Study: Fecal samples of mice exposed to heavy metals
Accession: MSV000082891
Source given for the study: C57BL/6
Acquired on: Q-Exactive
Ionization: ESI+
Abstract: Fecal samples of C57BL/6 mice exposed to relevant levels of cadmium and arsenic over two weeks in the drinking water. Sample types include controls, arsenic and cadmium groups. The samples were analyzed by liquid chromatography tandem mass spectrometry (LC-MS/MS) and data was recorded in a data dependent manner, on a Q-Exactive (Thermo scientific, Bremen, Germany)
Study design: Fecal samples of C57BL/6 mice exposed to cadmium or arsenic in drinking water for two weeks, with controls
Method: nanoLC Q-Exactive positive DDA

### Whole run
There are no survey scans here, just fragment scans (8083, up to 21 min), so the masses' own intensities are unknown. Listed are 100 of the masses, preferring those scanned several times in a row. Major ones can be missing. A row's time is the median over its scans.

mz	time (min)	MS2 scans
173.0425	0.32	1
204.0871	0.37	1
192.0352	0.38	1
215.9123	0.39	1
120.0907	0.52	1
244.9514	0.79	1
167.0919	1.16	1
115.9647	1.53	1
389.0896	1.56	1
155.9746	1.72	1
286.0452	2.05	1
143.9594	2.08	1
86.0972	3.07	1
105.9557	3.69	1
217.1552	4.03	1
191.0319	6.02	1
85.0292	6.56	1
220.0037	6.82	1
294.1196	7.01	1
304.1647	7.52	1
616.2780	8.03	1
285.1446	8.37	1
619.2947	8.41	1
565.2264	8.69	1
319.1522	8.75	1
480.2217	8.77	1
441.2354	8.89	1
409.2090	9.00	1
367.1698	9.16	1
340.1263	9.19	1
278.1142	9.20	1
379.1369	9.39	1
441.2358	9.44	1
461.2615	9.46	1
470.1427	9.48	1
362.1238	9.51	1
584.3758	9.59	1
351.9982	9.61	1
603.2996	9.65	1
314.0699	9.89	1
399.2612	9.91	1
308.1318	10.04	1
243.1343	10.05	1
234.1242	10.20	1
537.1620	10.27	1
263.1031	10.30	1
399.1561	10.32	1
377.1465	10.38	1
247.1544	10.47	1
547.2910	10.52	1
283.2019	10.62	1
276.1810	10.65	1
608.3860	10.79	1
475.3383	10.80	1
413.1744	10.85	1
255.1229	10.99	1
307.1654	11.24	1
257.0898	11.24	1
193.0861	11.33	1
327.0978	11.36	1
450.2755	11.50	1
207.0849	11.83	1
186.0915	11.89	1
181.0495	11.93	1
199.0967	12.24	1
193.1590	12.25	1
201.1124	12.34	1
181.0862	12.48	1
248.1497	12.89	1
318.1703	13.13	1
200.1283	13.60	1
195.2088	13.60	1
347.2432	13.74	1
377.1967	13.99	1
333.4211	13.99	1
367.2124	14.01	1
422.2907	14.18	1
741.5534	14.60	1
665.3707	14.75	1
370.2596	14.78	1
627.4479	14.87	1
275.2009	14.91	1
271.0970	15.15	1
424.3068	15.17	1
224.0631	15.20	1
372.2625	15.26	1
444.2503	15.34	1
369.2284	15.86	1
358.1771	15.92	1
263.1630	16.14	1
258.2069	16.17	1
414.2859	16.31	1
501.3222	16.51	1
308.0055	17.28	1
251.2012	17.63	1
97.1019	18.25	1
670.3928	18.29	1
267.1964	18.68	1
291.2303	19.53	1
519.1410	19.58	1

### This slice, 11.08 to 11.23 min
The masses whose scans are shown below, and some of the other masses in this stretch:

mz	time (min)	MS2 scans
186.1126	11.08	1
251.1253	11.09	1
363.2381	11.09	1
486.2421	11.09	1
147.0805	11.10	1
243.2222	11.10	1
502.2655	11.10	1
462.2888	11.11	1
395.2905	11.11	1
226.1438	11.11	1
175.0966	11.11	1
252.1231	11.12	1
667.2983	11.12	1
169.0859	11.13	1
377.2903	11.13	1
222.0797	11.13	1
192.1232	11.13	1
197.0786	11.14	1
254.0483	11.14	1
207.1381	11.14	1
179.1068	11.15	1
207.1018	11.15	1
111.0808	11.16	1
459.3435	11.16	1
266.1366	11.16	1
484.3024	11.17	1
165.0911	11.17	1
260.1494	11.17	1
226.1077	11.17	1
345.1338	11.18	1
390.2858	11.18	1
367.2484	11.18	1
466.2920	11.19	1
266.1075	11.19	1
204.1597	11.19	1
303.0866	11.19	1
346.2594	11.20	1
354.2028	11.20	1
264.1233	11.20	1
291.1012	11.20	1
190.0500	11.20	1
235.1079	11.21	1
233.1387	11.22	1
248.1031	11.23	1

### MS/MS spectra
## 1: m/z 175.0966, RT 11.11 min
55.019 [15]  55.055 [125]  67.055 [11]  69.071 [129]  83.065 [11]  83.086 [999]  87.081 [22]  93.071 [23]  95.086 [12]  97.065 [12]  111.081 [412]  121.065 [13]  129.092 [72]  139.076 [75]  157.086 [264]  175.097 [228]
[M+H]+ of Suberic acid (C8H14O4); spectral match. C(CCCC(=O)O)CCC(=O)O In shorthand, FA 8:1;O2.
Peak assignments: 55.019 C3H3O+; 55.055 C4H7+; 67.055 C5H7+; 69.071 C5H9+; 83.086 C6H11+ (loss of C2H4O4); 87.081 C5H11O+ (loss of C3H4O3); 93.071 C7H9+; 95.086 C7H11+ (loss of CH4O4); 97.065 C6H9O+ (loss of C2H6O3); 111.081 C7H11O+ (loss of CH2O2 + H2O); 121.065 C8H9O+ (loss of 3 H2O); 129.092 C7H13O2+ (loss of CH2O2); 139.076 C8H11O2+ (loss of 2 H2O); 157.086 C8H13O3+ (loss of H2O); 175.097 precursor

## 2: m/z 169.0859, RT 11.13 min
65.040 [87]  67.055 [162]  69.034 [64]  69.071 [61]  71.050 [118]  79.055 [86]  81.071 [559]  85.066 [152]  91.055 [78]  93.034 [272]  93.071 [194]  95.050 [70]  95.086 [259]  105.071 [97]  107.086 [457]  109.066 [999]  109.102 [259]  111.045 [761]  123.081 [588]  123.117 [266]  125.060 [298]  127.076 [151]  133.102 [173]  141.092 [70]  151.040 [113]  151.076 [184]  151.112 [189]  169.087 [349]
The ion is C9H13O3+. (p = 1.00).
Peak assignments: 65.040 C5H5+; 67.055 C5H7+; 69.034 C4H5O+; 69.071 C5H9+; 71.050 C4H7O+ (loss of C5H6O2); 79.055 C6H7+ (loss of C3H6O3); 81.071 C6H9+ (loss of C3H4O3); 85.066 C5H9O+ (loss of C4H4O2); 91.055 C7H7+ (loss of C2H6O3); 93.034 C6H5O+ (loss of C3H8O2); 93.071 C7H9+ (loss of C2H4O3); 95.050 C6H7O+ (loss of C3H6O2); 95.086 C7H11+ (loss of C2H2O3); 105.071 C8H9+ (loss of CH2O2 + H2O); 107.086 C8H11+ (loss of CH2O3); 109.066 C7H9O+ (loss of C2H4O2); 111.045 C6H7O2+ (loss of C3H6O); 123.081 C8H11O+ (loss of CH2O2); 125.060 C7H9O2+ (loss of C2H4O); 127.076 C7H11O2+ (loss of C2H2O); 141.092 C8H13O2+ (loss of CO); 151.076 C9H11O2+ (loss of H2O); 169.087 precursor

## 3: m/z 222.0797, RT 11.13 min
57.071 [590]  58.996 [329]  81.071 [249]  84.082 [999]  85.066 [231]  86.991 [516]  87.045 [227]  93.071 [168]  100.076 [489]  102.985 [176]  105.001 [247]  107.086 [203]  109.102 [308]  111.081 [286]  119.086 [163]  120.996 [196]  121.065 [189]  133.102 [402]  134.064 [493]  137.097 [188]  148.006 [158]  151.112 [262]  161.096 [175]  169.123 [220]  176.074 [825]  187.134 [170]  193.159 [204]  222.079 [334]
Ion C8H16NO4S+, likely [M+H]+ of C8H15NO4S; structure open. (p = 0.86).
Peak assignments: 57.071 C4H9+; 58.996 C2H3S+; 81.071 C6H9+; 84.082 C5H10N+; 85.066 C5H9O+; 86.991 C3H3OS+; 87.045 C4H7O2+; 93.071 C7H9+; 100.076 C5H10NO+; 102.985 C3H3O2S+; 105.001 C3H5O2S+; 107.086 C8H11+; 109.102 C8H13+; 111.081 C7H11O+; 120.996 C3H5O3S+; 121.065 C8H9O+; 134.064 C5H12NOS+ (loss of C3H4O3); 148.006 C4H6NO3S+ (loss of C4H10O); 222.079 precursor

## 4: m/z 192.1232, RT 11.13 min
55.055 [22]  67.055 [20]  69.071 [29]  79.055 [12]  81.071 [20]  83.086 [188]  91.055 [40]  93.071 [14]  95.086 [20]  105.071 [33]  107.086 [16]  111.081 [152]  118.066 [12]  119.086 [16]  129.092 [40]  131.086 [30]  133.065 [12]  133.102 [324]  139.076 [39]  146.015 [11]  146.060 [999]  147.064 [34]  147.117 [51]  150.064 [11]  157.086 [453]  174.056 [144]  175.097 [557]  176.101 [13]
Comes out with scan 1, and the two masses fit one molecule, C8H14O4, as [M+H]+ there and [M+NH4]+ here. The ion is then C8H18NO4+.

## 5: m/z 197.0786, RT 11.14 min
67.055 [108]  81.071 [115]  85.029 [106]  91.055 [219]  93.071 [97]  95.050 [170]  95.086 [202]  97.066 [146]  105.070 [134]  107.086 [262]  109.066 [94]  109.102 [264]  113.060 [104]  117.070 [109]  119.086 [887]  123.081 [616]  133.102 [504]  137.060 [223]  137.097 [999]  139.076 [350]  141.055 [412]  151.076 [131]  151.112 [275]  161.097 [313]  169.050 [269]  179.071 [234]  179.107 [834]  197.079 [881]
Elutes with scan 1, and the two masses fit one molecule, C8H14O4, as [M+H]+ there and [M+Na]+ here. That would make the ion C8H14NaO4+.

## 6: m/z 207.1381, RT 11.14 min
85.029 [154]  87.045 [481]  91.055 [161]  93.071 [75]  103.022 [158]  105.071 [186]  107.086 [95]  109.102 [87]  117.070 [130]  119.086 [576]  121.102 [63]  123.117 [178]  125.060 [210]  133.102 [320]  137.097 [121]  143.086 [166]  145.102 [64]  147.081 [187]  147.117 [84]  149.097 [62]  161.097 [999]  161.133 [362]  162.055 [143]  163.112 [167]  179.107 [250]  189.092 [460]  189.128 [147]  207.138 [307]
The ion is C13H19O2+. (p = 0.99).
Peak assignments: 85.029 C4H5O2+; 87.045 C4H7O2+; 91.055 C7H7+; 93.071 C7H9+; 105.071 C8H9+; 107.086 C8H11+; 109.102 C8H13+ (loss of C5H6O2); 117.070 C9H9+ (loss of C4H10O2); 119.086 C9H11+ (loss of C4H8O2); 121.102 C9H13+ (loss of C4H6O2); 123.117 C9H15+ (loss of C4H4O2); 125.060 C7H9O2+ (loss of C6H10); 133.102 C10H13+ (loss of C3H6O2); 137.097 C9H13O+ (loss of C4H6O); 143.086 C11H11+; 145.102 C11H13+ (loss of C2H6O2); 147.081 C10H11O+ (loss of C3H8O); 147.117 C11H15+ (loss of C2H4O2); 149.097 C10H13O+ (loss of C3H6O); 161.097 C11H13O+ (loss of C2H6O); 161.133 C12H17+ (loss of CH2O2); 163.112 C11H15O+ (loss of C2H4O); 179.107 C11H15O2+ (loss of C2H4); 189.128 C13H17O+ (loss of H2O); 207.138 precursor

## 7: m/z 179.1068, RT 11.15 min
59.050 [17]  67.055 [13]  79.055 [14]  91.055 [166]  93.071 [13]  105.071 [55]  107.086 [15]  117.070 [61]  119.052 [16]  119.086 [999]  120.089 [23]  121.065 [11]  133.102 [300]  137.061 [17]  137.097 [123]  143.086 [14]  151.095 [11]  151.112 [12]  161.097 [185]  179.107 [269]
Level 3: related to the [M+H-H2O]+ ion of 3-hydroxy-4,6-nonadienoic acid, CCC=CC=CC(O)CC(=O)O, with +C2H2 (+26.0157 Da). 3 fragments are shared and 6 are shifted. That gives C11H15O2+. Probably C2H2 more (two carbons and a double bond); the site is not known. Treat the relationship as a lead only.
Peak assignments: 67.055 C5H7+; 79.055 C6H7+; 91.055 C7H7+ (loss of C4H8O2); 93.071 C7H9+ (loss of C4H6O2); 105.071 C8H9+ (loss of C3H6O2); 107.086 C8H11+ (loss of C3H4O2); 117.070 C9H9+ (loss of C2H6O2); 119.086 C9H11+ (loss of C2H4O2); 121.065 C8H9O+ (loss of C3H6O); 133.102 C10H13+ (loss of CH2O2); 137.061 C8H9O2+ (loss of C3H6); 137.097 C9H13O+ (loss of C2H2O); 143.086 C11H11+ (loss of 2 H2O); 161.097 C11H13O+ (loss of H2O); 179.107 precursor

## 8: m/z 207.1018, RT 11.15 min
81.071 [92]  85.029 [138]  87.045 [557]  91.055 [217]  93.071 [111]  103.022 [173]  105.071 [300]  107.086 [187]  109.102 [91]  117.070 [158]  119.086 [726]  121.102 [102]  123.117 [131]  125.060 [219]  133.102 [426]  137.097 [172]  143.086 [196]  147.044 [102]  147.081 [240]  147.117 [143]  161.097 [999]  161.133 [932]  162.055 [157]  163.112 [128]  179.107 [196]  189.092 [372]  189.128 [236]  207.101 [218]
The ion is C12H15O3+. (p = 0.99).
Peak assignments: 81.071 C6H9+; 85.029 C4H5O2+; 87.045 C4H7O2+; 91.055 C7H7+; 93.071 C7H9+; 105.071 C8H9+; 107.086 C8H11+; 109.102 C8H13+ (loss of C4H2O3); 117.070 C9H9+ (loss of C3H6O3); 119.086 C9H11+ (loss of C3H4O3); 121.102 C9H13+ (loss of C3H2O3); 123.117 C9H15+ (loss of C3O3); 125.060 C7H9O2+ (loss of C5H6O); 133.102 C10H13+ (loss of C2H2O3); 137.097 C9H13O+ (loss of C3H2O2); 143.086 C11H11+ (loss of CH2O2 + H2O); 147.044 C9H7O2+ (loss of C3H8O); 147.081 C10H11O+ (loss of C2H4O2); 161.097 C11H13O+ (loss of CH2O2); 163.112 C11H15O+ (loss of CO2); 179.107 C11H15O2+ (loss of CO); 189.092 C12H13O2+ (loss of H2O); 207.101 precursor

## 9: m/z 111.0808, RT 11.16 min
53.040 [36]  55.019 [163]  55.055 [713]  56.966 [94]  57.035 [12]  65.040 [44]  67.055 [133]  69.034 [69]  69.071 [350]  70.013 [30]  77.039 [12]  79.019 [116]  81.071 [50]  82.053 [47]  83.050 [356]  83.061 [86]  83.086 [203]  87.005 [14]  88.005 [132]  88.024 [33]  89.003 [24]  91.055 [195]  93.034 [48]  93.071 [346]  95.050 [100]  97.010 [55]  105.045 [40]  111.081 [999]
The ion is C7H11O+. Possibly formed in the source. (p = 0.99).
Peak assignments: 53.040 C4H5+ (loss of C3H6O); 55.019 C3H3O+ (loss of C4H8); 55.055 C4H7+ (loss of C3H4O); 65.040 C5H5+ (loss of C2H6O); 67.055 C5H7+ (loss of C2H4O); 69.034 C4H5O+ (loss of C3H6); 69.071 C5H9+ (loss of C2H2O); 81.071 C6H9+ (loss of CH2O); 83.050 C5H7O+ (loss of C2H4); 83.086 C6H11+ (loss of CO); 93.071 C7H9+ (loss of H2O); 95.050 C6H7O+ (loss of CH4); 111.081 precursor

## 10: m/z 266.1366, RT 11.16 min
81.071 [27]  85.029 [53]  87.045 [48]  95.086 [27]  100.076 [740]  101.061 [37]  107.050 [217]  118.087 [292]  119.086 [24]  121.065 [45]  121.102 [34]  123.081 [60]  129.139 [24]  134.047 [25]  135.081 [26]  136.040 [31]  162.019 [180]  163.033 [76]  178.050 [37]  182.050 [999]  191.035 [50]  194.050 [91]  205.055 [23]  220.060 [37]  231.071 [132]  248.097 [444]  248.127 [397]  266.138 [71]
Losses from the precursor: H2O to 248.127. Fragments with one fitting formula: 123.081 C8H11O+, 118.087 C5H12NO2+, 100.076 C5H10NO+, 85.029 C4H5O2+.

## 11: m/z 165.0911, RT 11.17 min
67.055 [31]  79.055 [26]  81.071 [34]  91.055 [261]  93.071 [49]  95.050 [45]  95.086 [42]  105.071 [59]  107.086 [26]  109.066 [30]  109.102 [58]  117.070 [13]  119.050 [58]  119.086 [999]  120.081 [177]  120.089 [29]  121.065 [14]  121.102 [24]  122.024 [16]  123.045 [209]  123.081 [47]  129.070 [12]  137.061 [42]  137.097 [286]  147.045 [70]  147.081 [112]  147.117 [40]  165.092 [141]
Precursor ion composition C10H13O2+; no structure assigned.
Peak assignments: 91.055 C7H7+ (loss of C3H6O2); 93.071 C7H9+ (loss of C3H4O2); 95.050 C6H7O+ (loss of C4H6O); 95.086 C7H11+ (loss of C3H2O2); 105.071 C8H9+ (loss of C2H4O2); 109.102 C8H13+ (loss of C2O2); 119.050 C8H7O+ (loss of C2H6O); 119.086 C9H11+ (loss of CH2O2); 123.045 C7H7O2+ (loss of C3H6); 123.081 C8H11O+ (loss of C2H2O); 137.061 C8H9O2+ (loss of C2H4); 137.097 C9H13O+ (loss of CO); 147.081 C10H11O+ (loss of H2O); 165.092 precursor

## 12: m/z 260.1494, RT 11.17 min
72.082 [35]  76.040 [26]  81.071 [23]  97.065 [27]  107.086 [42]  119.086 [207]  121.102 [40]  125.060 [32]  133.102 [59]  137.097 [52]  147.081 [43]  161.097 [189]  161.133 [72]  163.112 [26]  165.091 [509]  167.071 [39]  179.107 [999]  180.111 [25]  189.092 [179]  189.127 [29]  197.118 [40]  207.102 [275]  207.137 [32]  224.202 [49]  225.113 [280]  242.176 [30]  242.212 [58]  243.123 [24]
Ion C12H22NO5+, likely [M+NH4]+ of C12H18O5; structure open. (p = 0.96).
Peak assignments: 107.086 C8H11+; 119.086 C9H11+; 133.102 C10H13+; 137.097 C9H13O+; 147.081 C10H11O+; 161.097 C11H13O+; 165.091 C10H13O2+; 179.107 C11H15O2+; 189.092 C12H13O2+; 197.118 C11H17O3+ (loss of CH5NO2); 207.102 C12H15O3+ (loss of 2 H2O + NH3); 225.113 C12H17O4+ (loss of H2O + NH3)

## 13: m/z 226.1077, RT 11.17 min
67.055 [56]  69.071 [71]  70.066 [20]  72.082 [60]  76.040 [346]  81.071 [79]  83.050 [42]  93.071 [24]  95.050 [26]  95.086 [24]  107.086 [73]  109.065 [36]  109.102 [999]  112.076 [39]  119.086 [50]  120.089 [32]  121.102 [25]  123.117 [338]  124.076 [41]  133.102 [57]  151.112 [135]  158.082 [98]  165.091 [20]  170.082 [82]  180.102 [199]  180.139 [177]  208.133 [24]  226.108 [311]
Ion formula probably C11H16NO4+. (p = 0.90).
Peak assignments: 67.055 C5H7+; 69.071 C5H9+; 72.082 C4H10N+; 76.040 C2H6NO2+; 81.071 C6H9+; 83.050 C5H7O+; 107.086 C8H11+; 109.102 C8H13+; 119.086 C9H11+; 123.117 C9H15+; 124.076 C7H10NO+; 133.102 C10H13+ (loss of CH3NO4); 151.112 C10H15O+ (loss of CHNO3); 158.082 C7H12NO3+ (loss of C4H4O); 170.082 C8H12NO3+ (loss of C3H4O); 180.102 C10H14NO2+ (loss of CH2O2); 226.108 precursor

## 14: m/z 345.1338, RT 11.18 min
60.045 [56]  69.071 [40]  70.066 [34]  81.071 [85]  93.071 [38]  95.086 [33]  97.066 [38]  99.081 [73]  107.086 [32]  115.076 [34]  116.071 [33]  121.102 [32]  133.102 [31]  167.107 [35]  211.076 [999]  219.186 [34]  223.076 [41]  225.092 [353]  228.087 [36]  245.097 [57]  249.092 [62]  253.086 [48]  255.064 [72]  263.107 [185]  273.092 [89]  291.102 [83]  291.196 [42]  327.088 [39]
Ion C19H21O6+, likely [M+H]+ of C19H20O6; structure open. (p = 0.80).
Peak assignments: 69.071 C5H9+; 81.071 C6H9+; 99.081 C6H11O+; 211.076 C14H11O2+; 223.076 C15H11O2+; 225.092 C15H13O2+; 245.097 C18H13O+; 249.092 C17H13O2+; 253.086 C16H13O3+ (loss of C3H8O3); 263.107 C18H15O2+; 273.092 C19H13O2+; 291.102 C19H15O3+ (loss of 3 H2O)
Ranked candidates for C19H20O6 [M+H]+: 0.09 carpinontriol B, O=C1CCc2ccc(O)c(c2)-c2cc(ccc2O)CC(O)C(O)C1O; 0.05 O=C1CC(O)Cc2ccc(O)c(c2)-c2cc(ccc2O)CC(O)C1O; 0.04 Carpinontriol A, O=C1CC(O)C(O)Cc2ccc(O)c(c2)-c2cc(ccc2O)CC1O; 0.82 something else

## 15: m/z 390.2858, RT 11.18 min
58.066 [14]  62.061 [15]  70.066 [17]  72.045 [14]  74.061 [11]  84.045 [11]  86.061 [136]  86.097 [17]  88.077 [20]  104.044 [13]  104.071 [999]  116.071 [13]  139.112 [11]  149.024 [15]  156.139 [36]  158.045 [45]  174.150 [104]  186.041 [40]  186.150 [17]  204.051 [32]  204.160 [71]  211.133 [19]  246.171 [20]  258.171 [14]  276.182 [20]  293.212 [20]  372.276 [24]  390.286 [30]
Ion formula probably C20H40NO6+. The call may need more than this one scan. (p = 0.60).
Peak assignments: 158.045 C6H8NO4+; 174.150 C9H20NO2+; 204.160 C10H22NO3+; 390.286 precursor

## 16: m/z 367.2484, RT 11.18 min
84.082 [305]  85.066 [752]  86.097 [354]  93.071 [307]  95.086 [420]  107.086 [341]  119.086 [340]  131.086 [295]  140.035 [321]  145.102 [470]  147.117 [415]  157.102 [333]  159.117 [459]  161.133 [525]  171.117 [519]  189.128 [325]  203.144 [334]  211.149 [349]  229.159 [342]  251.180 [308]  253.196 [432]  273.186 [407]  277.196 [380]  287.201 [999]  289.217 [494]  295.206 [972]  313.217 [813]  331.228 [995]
Losses from the precursor: 2 H2O to 331.228, 3 H2O to 313.217. Fragments with one fitting formula: 161.133 C12H17+, 159.117 C12H15+, 157.102 C12H13+, 147.117 C11H15+, 145.102 C11H13+, 140.035 C6H6NO3+, 131.086 C10H11+, 119.086 C9H11+, 107.086 C8H11+, 95.086 C7H11+, 93.071 C7H9+, 86.097 C5H12N+, 85.066 C5H9O+, 84.082 C5H10N+. Often a marker: 86.097 (leucine or isoleucine immonium), 84.082 (lysine or pipecolate immonium); isomers are possible.

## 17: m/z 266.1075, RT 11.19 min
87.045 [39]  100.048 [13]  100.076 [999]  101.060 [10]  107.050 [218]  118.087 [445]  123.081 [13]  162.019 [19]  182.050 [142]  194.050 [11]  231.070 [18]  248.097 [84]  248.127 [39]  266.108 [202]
Ion formula probably C11H16N5OS+. The call may need more than this one scan. (p = 0.74).
Peak assignments: 100.076 C5H10NO+; 107.050 C7H7O+; 182.050 C6H8N5S+ (loss of C5H8O); 248.097 C11H14N5S+ (loss of H2O); 266.108 precursor
Ranked candidates for C11H15N5OS [M+H]+: 0.44 CSc1nc(NCC=C(C)CO)c2[nH]cnc2n1; 0.56 something else

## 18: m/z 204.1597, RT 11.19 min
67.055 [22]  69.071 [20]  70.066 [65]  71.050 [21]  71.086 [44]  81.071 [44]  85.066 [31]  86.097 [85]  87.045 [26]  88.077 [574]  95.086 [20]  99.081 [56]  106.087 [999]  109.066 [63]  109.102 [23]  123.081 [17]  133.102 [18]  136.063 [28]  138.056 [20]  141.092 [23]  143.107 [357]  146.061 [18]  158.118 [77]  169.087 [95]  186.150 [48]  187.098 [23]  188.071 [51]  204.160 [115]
[M+H]+ of C10H21NO3, probably N,N-bis(2-hydroxyethyl)hexanamide, CCCCCC(=O)N(CCO)CCO. (p = 0.74).
Peak assignments: 70.066 C4H8N+; 71.086 C5H11+ from *CCCCC; 81.071 C6H9+; 86.097 C5H12N+; 88.077 C4H10NO+; 99.081 C6H11O+ from *C(=O)CCCCC; 106.087 C4H12NO2+ from *N(CCO)CCO; 109.066 C7H9O+; 143.107 C8H15O2+ (loss of C2H7NO); 158.118 C8H16NO2+ (loss of C2H6O); 186.150 C10H20NO2+ (loss of H2O); 204.160 precursor
Ranked candidates for C10H21NO3 [M+H]+: 0.74 N,N-bis(2-hydroxyethyl)hexanamide, CCCCCC(=O)N(CCO)CCO; 0.26 something else

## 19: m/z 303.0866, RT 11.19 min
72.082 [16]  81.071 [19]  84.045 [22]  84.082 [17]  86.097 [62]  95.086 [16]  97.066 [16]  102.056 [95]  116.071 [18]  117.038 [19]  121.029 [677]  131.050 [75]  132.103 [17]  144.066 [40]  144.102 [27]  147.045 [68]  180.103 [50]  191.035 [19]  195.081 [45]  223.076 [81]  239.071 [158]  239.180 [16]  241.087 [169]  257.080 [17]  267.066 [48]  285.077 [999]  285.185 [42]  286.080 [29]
Ion C16H15O6+, likely [M+H]+ of C16H14O6; structure open. (p = 0.86).
Peak assignments: 121.029 C7H5O2+; 131.050 C9H7O+; 147.045 C9H7O2+; 195.081 C14H11O+; 223.076 C15H11O2+ (loss of CH4O4); 239.071 C15H11O3+ (loss of CH2O2 + H2O); 241.087 C15H13O3+ (loss of CH2O3); 267.066 C16H11O4+ (loss of 2 H2O); 285.077 C16H13O5+ (loss of H2O)

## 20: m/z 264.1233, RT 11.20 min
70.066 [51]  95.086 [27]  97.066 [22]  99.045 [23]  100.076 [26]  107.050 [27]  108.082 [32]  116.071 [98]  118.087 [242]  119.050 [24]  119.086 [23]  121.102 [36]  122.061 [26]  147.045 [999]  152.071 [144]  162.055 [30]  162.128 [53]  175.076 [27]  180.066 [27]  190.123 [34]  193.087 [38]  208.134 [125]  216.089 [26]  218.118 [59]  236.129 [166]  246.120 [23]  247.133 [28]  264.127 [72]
Ion C14H18NO4+, likely [M+H]+ of C14H17NO4; structure open. (p = 0.77).
Peak assignments: 70.066 C4H8N+; 116.071 C5H10NO2+; 118.087 C5H12NO2+; 147.045 C9H7O2+; 152.071 C8H10NO2+; 162.128 C11H16N+; 208.134 C12H18NO2+ (loss of C2O2); 218.118 C13H16NO2+ (loss of CH2O2); 236.129 C13H18NO3+ (loss of CO); 264.127 precursor

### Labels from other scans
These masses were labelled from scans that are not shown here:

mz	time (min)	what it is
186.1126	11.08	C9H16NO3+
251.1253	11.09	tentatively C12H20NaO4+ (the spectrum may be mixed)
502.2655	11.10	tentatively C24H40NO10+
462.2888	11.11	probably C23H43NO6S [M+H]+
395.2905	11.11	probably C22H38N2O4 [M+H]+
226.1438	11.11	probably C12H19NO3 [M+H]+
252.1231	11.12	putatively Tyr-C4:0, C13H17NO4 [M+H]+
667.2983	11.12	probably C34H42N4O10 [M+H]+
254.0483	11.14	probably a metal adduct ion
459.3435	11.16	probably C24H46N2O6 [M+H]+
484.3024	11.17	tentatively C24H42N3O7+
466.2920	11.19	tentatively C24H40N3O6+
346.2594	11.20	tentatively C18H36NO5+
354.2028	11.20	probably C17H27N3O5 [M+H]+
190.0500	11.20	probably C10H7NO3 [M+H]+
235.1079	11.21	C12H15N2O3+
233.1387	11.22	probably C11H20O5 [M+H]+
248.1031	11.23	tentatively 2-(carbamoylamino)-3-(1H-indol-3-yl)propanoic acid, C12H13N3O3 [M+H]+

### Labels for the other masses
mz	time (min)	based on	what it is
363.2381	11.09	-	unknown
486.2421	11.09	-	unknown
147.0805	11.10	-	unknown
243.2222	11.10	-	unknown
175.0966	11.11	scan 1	putatively Suberic acid, C8H14O4 [M+H]+
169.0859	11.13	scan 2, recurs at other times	C9H13O3+ (perhaps background, or a peak's tail)
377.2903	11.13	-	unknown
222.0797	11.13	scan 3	probably C8H15NO4S [M+H]+
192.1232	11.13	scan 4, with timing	probably [M+NH4]+ of the molecule that gives 175.0966 (putatively Suberic acid)
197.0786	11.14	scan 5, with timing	probably [M+Na]+ of the molecule that gives 175.0966 (putatively Suberic acid)
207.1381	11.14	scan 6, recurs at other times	C13H19O2+ (perhaps background, or a peak's tail)
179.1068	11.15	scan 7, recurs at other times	C11H15O2+ (perhaps background, or a peak's tail)
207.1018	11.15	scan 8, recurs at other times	C12H15O3+ (perhaps background, or a peak's tail)
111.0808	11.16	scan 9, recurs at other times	C7H11O+ (perhaps background, or a peak's tail)
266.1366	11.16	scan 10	unknown
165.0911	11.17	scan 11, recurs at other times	C10H13O2+ (perhaps background, or a peak's tail)
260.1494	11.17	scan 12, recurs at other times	probably C12H18O5 [M+NH4]+ (perhaps background, or a peak's tail)
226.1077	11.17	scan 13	tentatively C11H16NO4+
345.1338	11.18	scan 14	probably C19H20O6 [M+H]+
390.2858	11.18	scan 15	tentatively C20H40NO6+
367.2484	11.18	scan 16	unknown
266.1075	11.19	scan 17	tentatively C11H16N5OS+
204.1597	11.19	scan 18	likely N,N-bis(2-hydroxyethyl)hexanamide, C10H21NO3 [M+H]+, usually a lab contaminant
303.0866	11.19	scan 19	probably C16H14O6 [M+H]+
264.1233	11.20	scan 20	probably C14H17NO4 [M+H]+
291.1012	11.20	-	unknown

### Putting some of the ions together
- At 11.11 min, 3 masses probably come from one molecule, putatively Suberic acid (C8H14O4): 175.0966 [M+H]+, 197.0786 [M+Na]+ and 192.1232 [M+NH4]+.